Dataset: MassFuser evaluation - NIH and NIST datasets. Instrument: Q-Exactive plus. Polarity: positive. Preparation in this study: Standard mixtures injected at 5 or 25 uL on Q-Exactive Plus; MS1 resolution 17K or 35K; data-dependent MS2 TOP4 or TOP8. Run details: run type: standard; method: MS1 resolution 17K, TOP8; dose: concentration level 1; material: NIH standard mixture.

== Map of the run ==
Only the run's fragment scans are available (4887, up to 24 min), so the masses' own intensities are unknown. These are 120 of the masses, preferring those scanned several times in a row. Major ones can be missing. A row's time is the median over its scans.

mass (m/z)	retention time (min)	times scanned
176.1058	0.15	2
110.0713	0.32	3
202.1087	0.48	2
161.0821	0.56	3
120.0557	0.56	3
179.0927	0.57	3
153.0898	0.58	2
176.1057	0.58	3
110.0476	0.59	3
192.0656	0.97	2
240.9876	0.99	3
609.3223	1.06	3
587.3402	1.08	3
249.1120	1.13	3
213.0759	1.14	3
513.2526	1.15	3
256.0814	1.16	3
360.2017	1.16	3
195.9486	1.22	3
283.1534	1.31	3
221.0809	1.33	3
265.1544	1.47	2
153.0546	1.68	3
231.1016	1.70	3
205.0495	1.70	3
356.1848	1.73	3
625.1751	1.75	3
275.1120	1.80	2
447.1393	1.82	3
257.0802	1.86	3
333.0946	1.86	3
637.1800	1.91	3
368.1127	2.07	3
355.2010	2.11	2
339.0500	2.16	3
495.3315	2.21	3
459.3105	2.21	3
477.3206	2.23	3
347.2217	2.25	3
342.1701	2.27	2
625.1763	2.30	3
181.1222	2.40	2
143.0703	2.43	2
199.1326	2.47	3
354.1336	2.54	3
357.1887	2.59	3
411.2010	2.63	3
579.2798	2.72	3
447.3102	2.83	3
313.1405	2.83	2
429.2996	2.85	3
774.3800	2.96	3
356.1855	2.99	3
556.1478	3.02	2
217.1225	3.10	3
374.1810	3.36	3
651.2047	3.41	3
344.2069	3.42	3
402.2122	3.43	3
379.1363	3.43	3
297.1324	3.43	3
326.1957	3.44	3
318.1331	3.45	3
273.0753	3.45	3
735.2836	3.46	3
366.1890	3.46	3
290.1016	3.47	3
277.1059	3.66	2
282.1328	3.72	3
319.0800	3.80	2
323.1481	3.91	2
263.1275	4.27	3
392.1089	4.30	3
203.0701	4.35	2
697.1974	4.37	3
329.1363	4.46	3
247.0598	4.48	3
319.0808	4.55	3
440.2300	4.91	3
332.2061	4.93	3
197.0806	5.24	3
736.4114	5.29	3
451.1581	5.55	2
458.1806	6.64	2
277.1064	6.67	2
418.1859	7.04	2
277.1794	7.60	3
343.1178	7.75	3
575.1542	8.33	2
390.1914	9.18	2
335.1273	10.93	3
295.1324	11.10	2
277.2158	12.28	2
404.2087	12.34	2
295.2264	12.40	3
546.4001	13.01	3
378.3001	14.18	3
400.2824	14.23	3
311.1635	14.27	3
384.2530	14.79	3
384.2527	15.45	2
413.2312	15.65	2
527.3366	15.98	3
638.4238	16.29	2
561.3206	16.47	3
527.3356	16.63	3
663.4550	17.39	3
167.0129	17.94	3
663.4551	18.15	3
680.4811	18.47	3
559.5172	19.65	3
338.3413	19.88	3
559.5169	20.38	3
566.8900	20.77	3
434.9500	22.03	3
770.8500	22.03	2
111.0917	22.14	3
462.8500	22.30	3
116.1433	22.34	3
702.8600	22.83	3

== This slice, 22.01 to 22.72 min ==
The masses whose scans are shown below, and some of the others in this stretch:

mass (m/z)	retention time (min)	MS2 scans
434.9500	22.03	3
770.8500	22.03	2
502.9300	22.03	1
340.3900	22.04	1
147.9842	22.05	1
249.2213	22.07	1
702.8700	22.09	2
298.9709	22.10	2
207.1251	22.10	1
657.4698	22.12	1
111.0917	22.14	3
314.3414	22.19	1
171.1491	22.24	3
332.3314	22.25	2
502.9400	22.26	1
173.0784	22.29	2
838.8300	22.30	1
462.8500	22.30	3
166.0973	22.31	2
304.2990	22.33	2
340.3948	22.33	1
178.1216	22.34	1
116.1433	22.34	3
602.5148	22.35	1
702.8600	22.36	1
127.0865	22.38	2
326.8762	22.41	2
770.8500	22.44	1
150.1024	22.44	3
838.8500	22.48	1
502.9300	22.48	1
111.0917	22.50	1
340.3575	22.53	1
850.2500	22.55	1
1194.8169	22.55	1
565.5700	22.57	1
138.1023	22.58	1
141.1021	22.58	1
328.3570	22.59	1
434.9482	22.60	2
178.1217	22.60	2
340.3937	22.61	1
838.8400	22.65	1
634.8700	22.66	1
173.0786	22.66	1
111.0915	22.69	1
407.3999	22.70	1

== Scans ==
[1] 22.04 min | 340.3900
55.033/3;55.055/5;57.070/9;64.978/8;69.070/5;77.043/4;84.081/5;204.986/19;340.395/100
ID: By mass alone: 84.081 C5H10N+, 69.070 C5H9+, 57.070 C4H9+, 55.055 C4H7+.

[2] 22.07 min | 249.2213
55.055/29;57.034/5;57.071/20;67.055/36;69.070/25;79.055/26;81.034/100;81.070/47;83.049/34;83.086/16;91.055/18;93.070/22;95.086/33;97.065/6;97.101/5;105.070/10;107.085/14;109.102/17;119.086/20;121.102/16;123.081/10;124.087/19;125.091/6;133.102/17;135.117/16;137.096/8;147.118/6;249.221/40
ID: Composition C17H29O+; not identified further. (p = 0.99).
Fragment ions: 249.221 = C17H29O+ precursor; 137.096 = C9H13O+; 135.117 = C10H15+; 133.102 = C10H13+; 123.081 = C8H11O+; 121.102 = C9H13+; 119.086 = C9H11+; 109.102 = C8H13+; 107.085 = C8H11+; 105.070 = C8H9+; 97.101 = C7H13+; 97.065 = C6H9O+; 95.086 = C7H11+; 93.070 = C7H9+; 91.055 = C7H7+; 83.086 = C6H11+; 83.049 = C5H7O+; 81.070 = C6H9+; 81.034 = C5H5O+; 79.055 = C6H7+; 69.070 = C5H9+; 67.055 = C5H7+; 57.071 = C4H9+; 57.034 = C3H5O+; 55.055 = C4H7+

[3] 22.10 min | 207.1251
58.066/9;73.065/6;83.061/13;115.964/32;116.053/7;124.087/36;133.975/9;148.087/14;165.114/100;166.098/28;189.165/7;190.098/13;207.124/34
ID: Composition C10H15N4O+; not identified further. (p = 0.95).
Fragment ions: 207.124 = C10H15N4O+ precursor; 190.098 = C10H12N3O+ (loss of NH3); 166.098 = C8H12N3O+ (loss of C2H3N); 165.114 = C8H13N4+ (loss of C2H2O); 148.087 = C8H10N3+ (loss of C2H5NO); 124.087 = C6H10N3+ (loss of C4H5NO); 83.061 = C4H7N2+; 73.065 = C4H9O+; 58.066 = C3H8N+

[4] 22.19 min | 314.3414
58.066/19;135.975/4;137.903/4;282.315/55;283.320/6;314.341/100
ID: Composition C20H44NO+; not identified further. (p = 0.97).
Fragment ions: 314.341 = C20H44NO+ precursor; 282.315 = C19H40N+ (loss of CH4O); 58.066 = C3H8N+

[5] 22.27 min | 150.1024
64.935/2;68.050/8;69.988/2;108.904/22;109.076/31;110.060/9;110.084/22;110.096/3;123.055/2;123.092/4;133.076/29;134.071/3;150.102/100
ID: Composition C8H12N3+; not identified further. (p = 1.00).
Fragment ions: 150.102 = C8H12N3+ precursor; 134.071 = C7H8N3+ (loss of CH4); 133.076 = C8H9N2+ (loss of NH3); 123.092 = C7H11N2+ (loss of HCN); 110.096 = C7H12N+ (loss of CN2); 109.076 = C6H9N2+ (loss of C2H3N); 68.050 = C4H6N+ (loss of C4H6N2)

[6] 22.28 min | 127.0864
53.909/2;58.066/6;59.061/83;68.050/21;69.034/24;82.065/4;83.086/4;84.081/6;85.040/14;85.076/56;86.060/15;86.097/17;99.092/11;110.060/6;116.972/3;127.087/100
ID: Composition C6H11N2O+; not identified further. (p = 1.00).
Fragment ions: 127.087 = C6H11N2O+ precursor; 110.060 = C6H8NO+ (loss of NH3); 99.092 = C5H11N2+ (loss of CO); 86.060 = C4H8NO+ (loss of C2H3N); 85.076 = C4H9N2+ (loss of C2H2O); 85.040 = C3H5N2O+ (loss of C3H6); 84.081 = C5H10N+ (loss of HNCO); 82.065 = C5H8N+ (loss of CH3NO); 69.034 = C4H5O+ (loss of C2H6N2); 68.050 = C4H6N+ (loss of C2H5NO); 59.061 = C2H7N2+ (loss of C4H4O); 58.066 = C3H8N+ (loss of C3H3NO)

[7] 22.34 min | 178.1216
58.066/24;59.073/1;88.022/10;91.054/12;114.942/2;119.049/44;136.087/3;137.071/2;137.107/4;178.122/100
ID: Composition C11H16NO+; not identified further. (p = 1.00).
Fragment ions: 178.122 = C11H16NO+ precursor; 119.049 = C8H7O+ (loss of C3H9N); 91.054 = C7H7+ (loss of C4H9NO); 58.066 = C3H8N+
Ranked candidates for C11H16NO [M]+: (3-formylphenyl)methyl-trimethylazanium, C[N+](C)(C)Cc1cccc(C=O)c1: 0.34; (2-formylphenyl)methyl-trimethylazanium, C[N+](C)(C)Cc1ccccc1C=O: 0.27; trimethyl(phenacyl)azanium, C[N+](C)(C)CC(=O)c1ccccc1: 0.16; (4-formylphenyl)methyl-trimethylazanium, C[N+](C)(C)Cc1ccc(C=O)cc1: 0.04; something else: 0.19

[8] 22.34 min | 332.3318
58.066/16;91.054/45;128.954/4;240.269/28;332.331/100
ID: [M]+ of C23H42N: Benzyl-dimethyl-tetradecylammonium, CCCCCCCCCCCCCC[N+](C)(C)Cc1ccccc1, or an isomer much like it. (p = 0.96).
Fragment ions: 332.331 = C23H42N+ precursor; 240.269 = C16H34N+ (loss of C7H8); 91.054 = C7H7+; 58.066 = C3H8N+

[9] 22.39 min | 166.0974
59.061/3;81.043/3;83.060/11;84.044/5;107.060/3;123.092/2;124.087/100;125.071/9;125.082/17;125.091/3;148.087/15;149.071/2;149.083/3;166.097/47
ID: Ion C8H12N3O+, likely [M+H]+ of C8H11N3O; structure open. (p = 0.89).
Fragment ions: 166.097 = C8H12N3O+ precursor; 148.087 = C8H10N3+ (loss of H2O); 125.071 = C6H9N2O+ (loss of C2H3N); 124.087 = C6H10N3+ (loss of C2H2O); 84.044 = C4H6NO+ (loss of C4H6N2); 83.060 = C4H7N2+ (loss of C4H5NO)
Ranked candidates for C8H11N3O [M+H]+: N-(2,5-dimethylpyrimidin-4-yl)acetamide, CC(=O)Nc1nc(C)ncc1C (in silico): 0.09; CC(=O)Nc1cnc(C)nc1C (in silico): 0.04; CC(=O)Nc1nc(C)cnc1C (in silico): 0.04; something else: 0.83

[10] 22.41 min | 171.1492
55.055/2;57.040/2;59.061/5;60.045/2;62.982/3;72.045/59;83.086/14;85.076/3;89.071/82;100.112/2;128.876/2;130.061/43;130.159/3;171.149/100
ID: Ion C9H19N2O+, likely [M+H]+ of C9H18N2O; structure open. (p = 0.93).
Fragment ions: 171.149 = C9H19N2O+ precursor; 89.071 = C3H9N2O+ (loss of C6H10); 83.086 = C6H11+ (loss of C3H8N2O); 72.045 = C3H6NO+ (loss of C6H13N); 59.061 = C2H7N2+

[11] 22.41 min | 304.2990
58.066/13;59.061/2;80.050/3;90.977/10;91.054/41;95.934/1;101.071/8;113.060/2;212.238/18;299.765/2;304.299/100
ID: [M]+ of C21H38N: Benzododecinium, CCCCCCCCCCCC[N+](C)(C)Cc1ccccc1, or an isomer much like it. (p = 0.99).
Fragment ions: 304.299 = C21H38N+ precursor; 212.238 = C14H30N+ (loss of C7H8); 91.054 = C7H7+; 80.050 = C5H6N+; 58.066 = C3H8N+

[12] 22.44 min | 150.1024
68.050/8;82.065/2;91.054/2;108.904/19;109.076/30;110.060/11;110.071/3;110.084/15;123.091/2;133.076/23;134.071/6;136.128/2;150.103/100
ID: Composition C8H12N3+; not identified further. (p = 1.00).
Fragment ions: 150.103 = C8H12N3+ precursor; 134.071 = C7H8N3+ (loss of CH4); 133.076 = C8H9N2+ (loss of NH3); 123.091 = C7H11N2+ (loss of HCN); 110.071 = C5H8N3+ (loss of C3H4); 109.076 = C6H9N2+ (loss of C2H3N); 91.054 = C7H7+ (loss of CH5N3); 82.065 = C5H8N+ (loss of C3H4N2); 68.050 = C4H6N+ (loss of C4H6N2)

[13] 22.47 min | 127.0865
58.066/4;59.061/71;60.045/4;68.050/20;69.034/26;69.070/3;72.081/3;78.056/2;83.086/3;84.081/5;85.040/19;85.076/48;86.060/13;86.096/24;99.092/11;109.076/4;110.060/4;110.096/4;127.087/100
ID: Composition C6H11N2O+; not identified further. (p = 1.00).
Fragment ions: 127.087 = C6H11N2O+ precursor; 110.060 = C6H8NO+ (loss of NH3); 109.076 = C6H9N2+ (loss of H2O); 99.092 = C5H11N2+ (loss of CO); 86.060 = C4H8NO+ (loss of C2H3N); 85.076 = C4H9N2+ (loss of C2H2O); 85.040 = C3H5N2O+ (loss of C3H6); 84.081 = C5H10N+ (loss of HNCO); 69.070 = C5H9+ (loss of CH2N2O); 69.034 = C4H5O+ (loss of C2H6N2); 68.050 = C4H6N+ (loss of C2H5NO); 60.045 = C2H6NO+ (loss of C4H5N); 59.061 = C2H7N2+ (loss of C4H4O); 58.066 = C3H8N+ (loss of C3H3NO)

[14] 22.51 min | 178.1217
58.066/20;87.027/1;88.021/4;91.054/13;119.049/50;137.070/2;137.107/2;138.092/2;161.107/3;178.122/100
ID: Composition C11H16NO+; not identified further. (p = 1.00).
Fragment ions: 178.122 = C11H16NO+ precursor; 119.049 = C8H7O+ (loss of C3H9N); 91.054 = C7H7+ (loss of C4H9NO); 58.066 = C3H8N+
Ranked candidates for C11H16NO [M]+: (3-formylphenyl)methyl-trimethylazanium, C[N+](C)(C)Cc1cccc(C=O)c1: 0.34; (2-formylphenyl)methyl-trimethylazanium, C[N+](C)(C)Cc1ccccc1C=O: 0.27; trimethyl(phenacyl)azanium, C[N+](C)(C)CC(=O)c1ccccc1: 0.16; (4-formylphenyl)methyl-trimethylazanium, C[N+](C)(C)Cc1ccc(C=O)cc1: 0.04; something else: 0.19

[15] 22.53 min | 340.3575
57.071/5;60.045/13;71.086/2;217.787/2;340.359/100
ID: Composition C22H46NO+; not identified further. (p = 0.98).
Fragment ions: 340.359 = C22H46NO+ precursor; 71.086 = C5H11+; 60.045 = C2H6NO+; 57.071 = C4H9+
Ranked candidates for C22H45NO [M+H]+: N-icosan-2-ylacetamide, CCCCCCCCCCCCCCCCCCC(C)NC(C)=O: 0.33; N-icosylacetamide, CCCCCCCCCCCCCCCCCCCCNC(C)=O: 0.15; Docosanamide, CCCCCCCCCCCCCCCCCCCCCC(N)=O: 0.12; something else: 0.40

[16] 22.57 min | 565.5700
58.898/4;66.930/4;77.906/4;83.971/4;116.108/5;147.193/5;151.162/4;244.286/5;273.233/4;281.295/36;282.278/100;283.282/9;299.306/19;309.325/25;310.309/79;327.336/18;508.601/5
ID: Likely N-[2-(hexadecanoylamino)ethyl]octadecanamide, CCCCCCCCCCCCCCCCCC(=O)NCCNC(=O)CCCCCCCCCCCCCCC or a close isomer (C36H72N2O2, [M+H]+). (p = 0.73).
Fragment ions: 327.336 = C20H43N2O+; 310.309 = C20H40NO+; 309.325 = C20H41N2+; 299.306 = C18H39N2O+; 282.278 = C18H36NO+; 281.295 = C18H37N2+; 116.108 = C6H14NO+

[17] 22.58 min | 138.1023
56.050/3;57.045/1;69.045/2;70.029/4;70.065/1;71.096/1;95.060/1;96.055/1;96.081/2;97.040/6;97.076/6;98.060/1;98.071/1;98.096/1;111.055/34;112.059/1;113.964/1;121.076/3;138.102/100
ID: Ion C7H12N3+, likely [M+H]+ of C7H11N3; structure open.

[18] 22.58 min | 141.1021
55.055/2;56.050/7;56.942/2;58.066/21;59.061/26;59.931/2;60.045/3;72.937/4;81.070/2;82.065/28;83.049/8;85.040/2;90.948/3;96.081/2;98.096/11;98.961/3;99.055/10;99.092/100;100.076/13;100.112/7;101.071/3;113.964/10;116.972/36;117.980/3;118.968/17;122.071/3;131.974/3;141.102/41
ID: Ion C7H13N2O+, likely [M+H]+ of C7H12N2O; structure open. (p = 0.91).
Fragment ions: 141.102 = C7H13N2O+ precursor; 100.076 = C5H10NO+ (loss of C2H3N); 99.092 = C5H11N2+ (loss of C2H2O); 99.055 = C4H7N2O+ (loss of C3H6); 98.096 = C6H12N+ (loss of HNCO); 83.049 = C5H7O+ (loss of C2H6N2); 82.065 = C5H8N+ (loss of C2H5NO); 59.061 = C2H7N2+ (loss of C5H6O); 58.066 = C3H8N+ (loss of C4H5NO); 56.050 = C3H6N+ (loss of C4H7NO)
Ranked candidates for C7H12N2O [M+H]+: 4-ethyl-2-methyl-4,5-dihydro-1H-pyrimidin-6-one, CCC1CC(=O)NC(C)=N1: 0.13; something else: 0.87

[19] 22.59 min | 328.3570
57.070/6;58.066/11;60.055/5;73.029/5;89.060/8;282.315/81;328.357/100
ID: Composition C21H46NO+; not identified further. (p = 0.99).
Fragment ions: 328.357 = C21H46NO+ precursor; 282.315 = C19H40N+ (loss of C2H6O); 58.066 = C3H8N+; 57.070 = C4H9+
Ranked candidates for C21H45NO [M+H]+: N-(8-ethoxyoctyl)undecan-1-amine, CCCCCCCCCCCNCCCCCCCCOCC: 0.12; 4-(2-ethoxypropan-2-yl)-N,N-diethyldodecan-1-amine, CCCCCCCCC(CCCN(CC)CC)C(C)(C)OCC: 0.03; something else: 0.85

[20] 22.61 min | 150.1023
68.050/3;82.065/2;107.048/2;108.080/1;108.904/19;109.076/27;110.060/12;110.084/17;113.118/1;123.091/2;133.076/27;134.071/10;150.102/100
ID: Composition C8H12N3+; not identified further. (p = 1.00).
Fragment ions: 150.102 = C8H12N3+ precursor; 134.071 = C7H8N3+ (loss of CH4); 133.076 = C8H9N2+ (loss of NH3); 123.091 = C7H11N2+ (loss of HCN); 109.076 = C6H9N2+ (loss of C2H3N); 108.080 = C7H10N+ (loss of CH2N2); 82.065 = C5H8N+ (loss of C3H4N2); 68.050 = C4H6N+ (loss of C4H6N2)

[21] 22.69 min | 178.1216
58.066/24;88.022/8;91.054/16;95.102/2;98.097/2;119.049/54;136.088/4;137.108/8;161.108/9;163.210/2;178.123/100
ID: Composition C11H16NO+; not identified further. (p = 1.00).
Fragment ions: 178.123 = C11H16NO+ precursor; 119.049 = C8H7O+ (loss of C3H9N); 91.054 = C7H7+ (loss of C4H9NO); 58.066 = C3H8N+
Ranked candidates for C11H16NO [M]+: (2-formylphenyl)methyl-trimethylazanium, C[N+](C)(C)Cc1ccccc1C=O: 0.16; trimethyl(phenacyl)azanium, C[N+](C)(C)CC(=O)c1ccccc1: 0.15; (4-formylphenyl)methyl-trimethylazanium, C[N+](C)(C)Cc1ccc(C=O)cc1: 0.06; (3-formylphenyl)methyl-trimethylazanium, C[N+](C)(C)Cc1cccc(C=O)c1: 0.04; something else: 0.59

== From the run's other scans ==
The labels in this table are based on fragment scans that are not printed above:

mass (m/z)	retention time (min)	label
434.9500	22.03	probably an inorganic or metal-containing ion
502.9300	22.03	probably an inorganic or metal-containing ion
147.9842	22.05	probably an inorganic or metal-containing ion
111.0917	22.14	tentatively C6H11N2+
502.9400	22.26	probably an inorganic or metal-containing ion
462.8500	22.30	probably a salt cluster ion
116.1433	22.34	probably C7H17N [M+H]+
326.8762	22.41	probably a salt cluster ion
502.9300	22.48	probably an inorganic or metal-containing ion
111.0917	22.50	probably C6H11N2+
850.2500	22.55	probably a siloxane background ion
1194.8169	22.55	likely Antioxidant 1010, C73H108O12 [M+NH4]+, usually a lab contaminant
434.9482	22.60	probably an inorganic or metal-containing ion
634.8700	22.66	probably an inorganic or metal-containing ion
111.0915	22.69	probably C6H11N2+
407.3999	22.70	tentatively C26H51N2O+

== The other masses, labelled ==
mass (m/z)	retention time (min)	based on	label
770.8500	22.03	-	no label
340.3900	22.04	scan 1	no label
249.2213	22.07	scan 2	C17H29O+
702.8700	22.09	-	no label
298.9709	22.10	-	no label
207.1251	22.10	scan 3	C10H15N4O+
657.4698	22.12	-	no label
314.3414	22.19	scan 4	C20H44NO+
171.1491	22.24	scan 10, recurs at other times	probably C9H18N2O [M+H]+ (perhaps background, or a peak's tail)
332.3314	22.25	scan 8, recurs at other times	Benzyl-dimethyl-tetradecylammonium or an isomer, C23H42N [M]+, usually a lab contaminant (perhaps background, or a peak's tail)
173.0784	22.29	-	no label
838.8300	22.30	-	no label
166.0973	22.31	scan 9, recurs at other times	probably C8H11N3O [M+H]+ (perhaps background, or a peak's tail)
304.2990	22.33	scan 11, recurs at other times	Benzododecinium or an isomer, C21H38N [M]+, usually a lab contaminant (perhaps background, or a peak's tail)
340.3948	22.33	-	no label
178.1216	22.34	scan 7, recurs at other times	C11H16NO+ (perhaps background, or a peak's tail)
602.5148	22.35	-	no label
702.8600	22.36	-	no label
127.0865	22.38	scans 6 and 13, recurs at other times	C6H11N2O+ (perhaps background, or a peak's tail)
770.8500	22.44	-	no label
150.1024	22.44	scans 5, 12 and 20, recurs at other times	C8H12N3+ (perhaps background, or a peak's tail)
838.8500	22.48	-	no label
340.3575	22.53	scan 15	C22H46NO+
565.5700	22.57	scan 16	likely N-[2-(hexadecanoylamino)ethyl]octadecanamide or an isomer, C36H72N2O2 [M+H]+, usually a lab contaminant
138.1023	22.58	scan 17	probably C7H11N3 [M+H]+
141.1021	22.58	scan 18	probably C7H12N2O [M+H]+
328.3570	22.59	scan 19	C21H46NO+
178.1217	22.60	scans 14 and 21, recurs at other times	C11H16NO+ (perhaps background, or a peak's tail)
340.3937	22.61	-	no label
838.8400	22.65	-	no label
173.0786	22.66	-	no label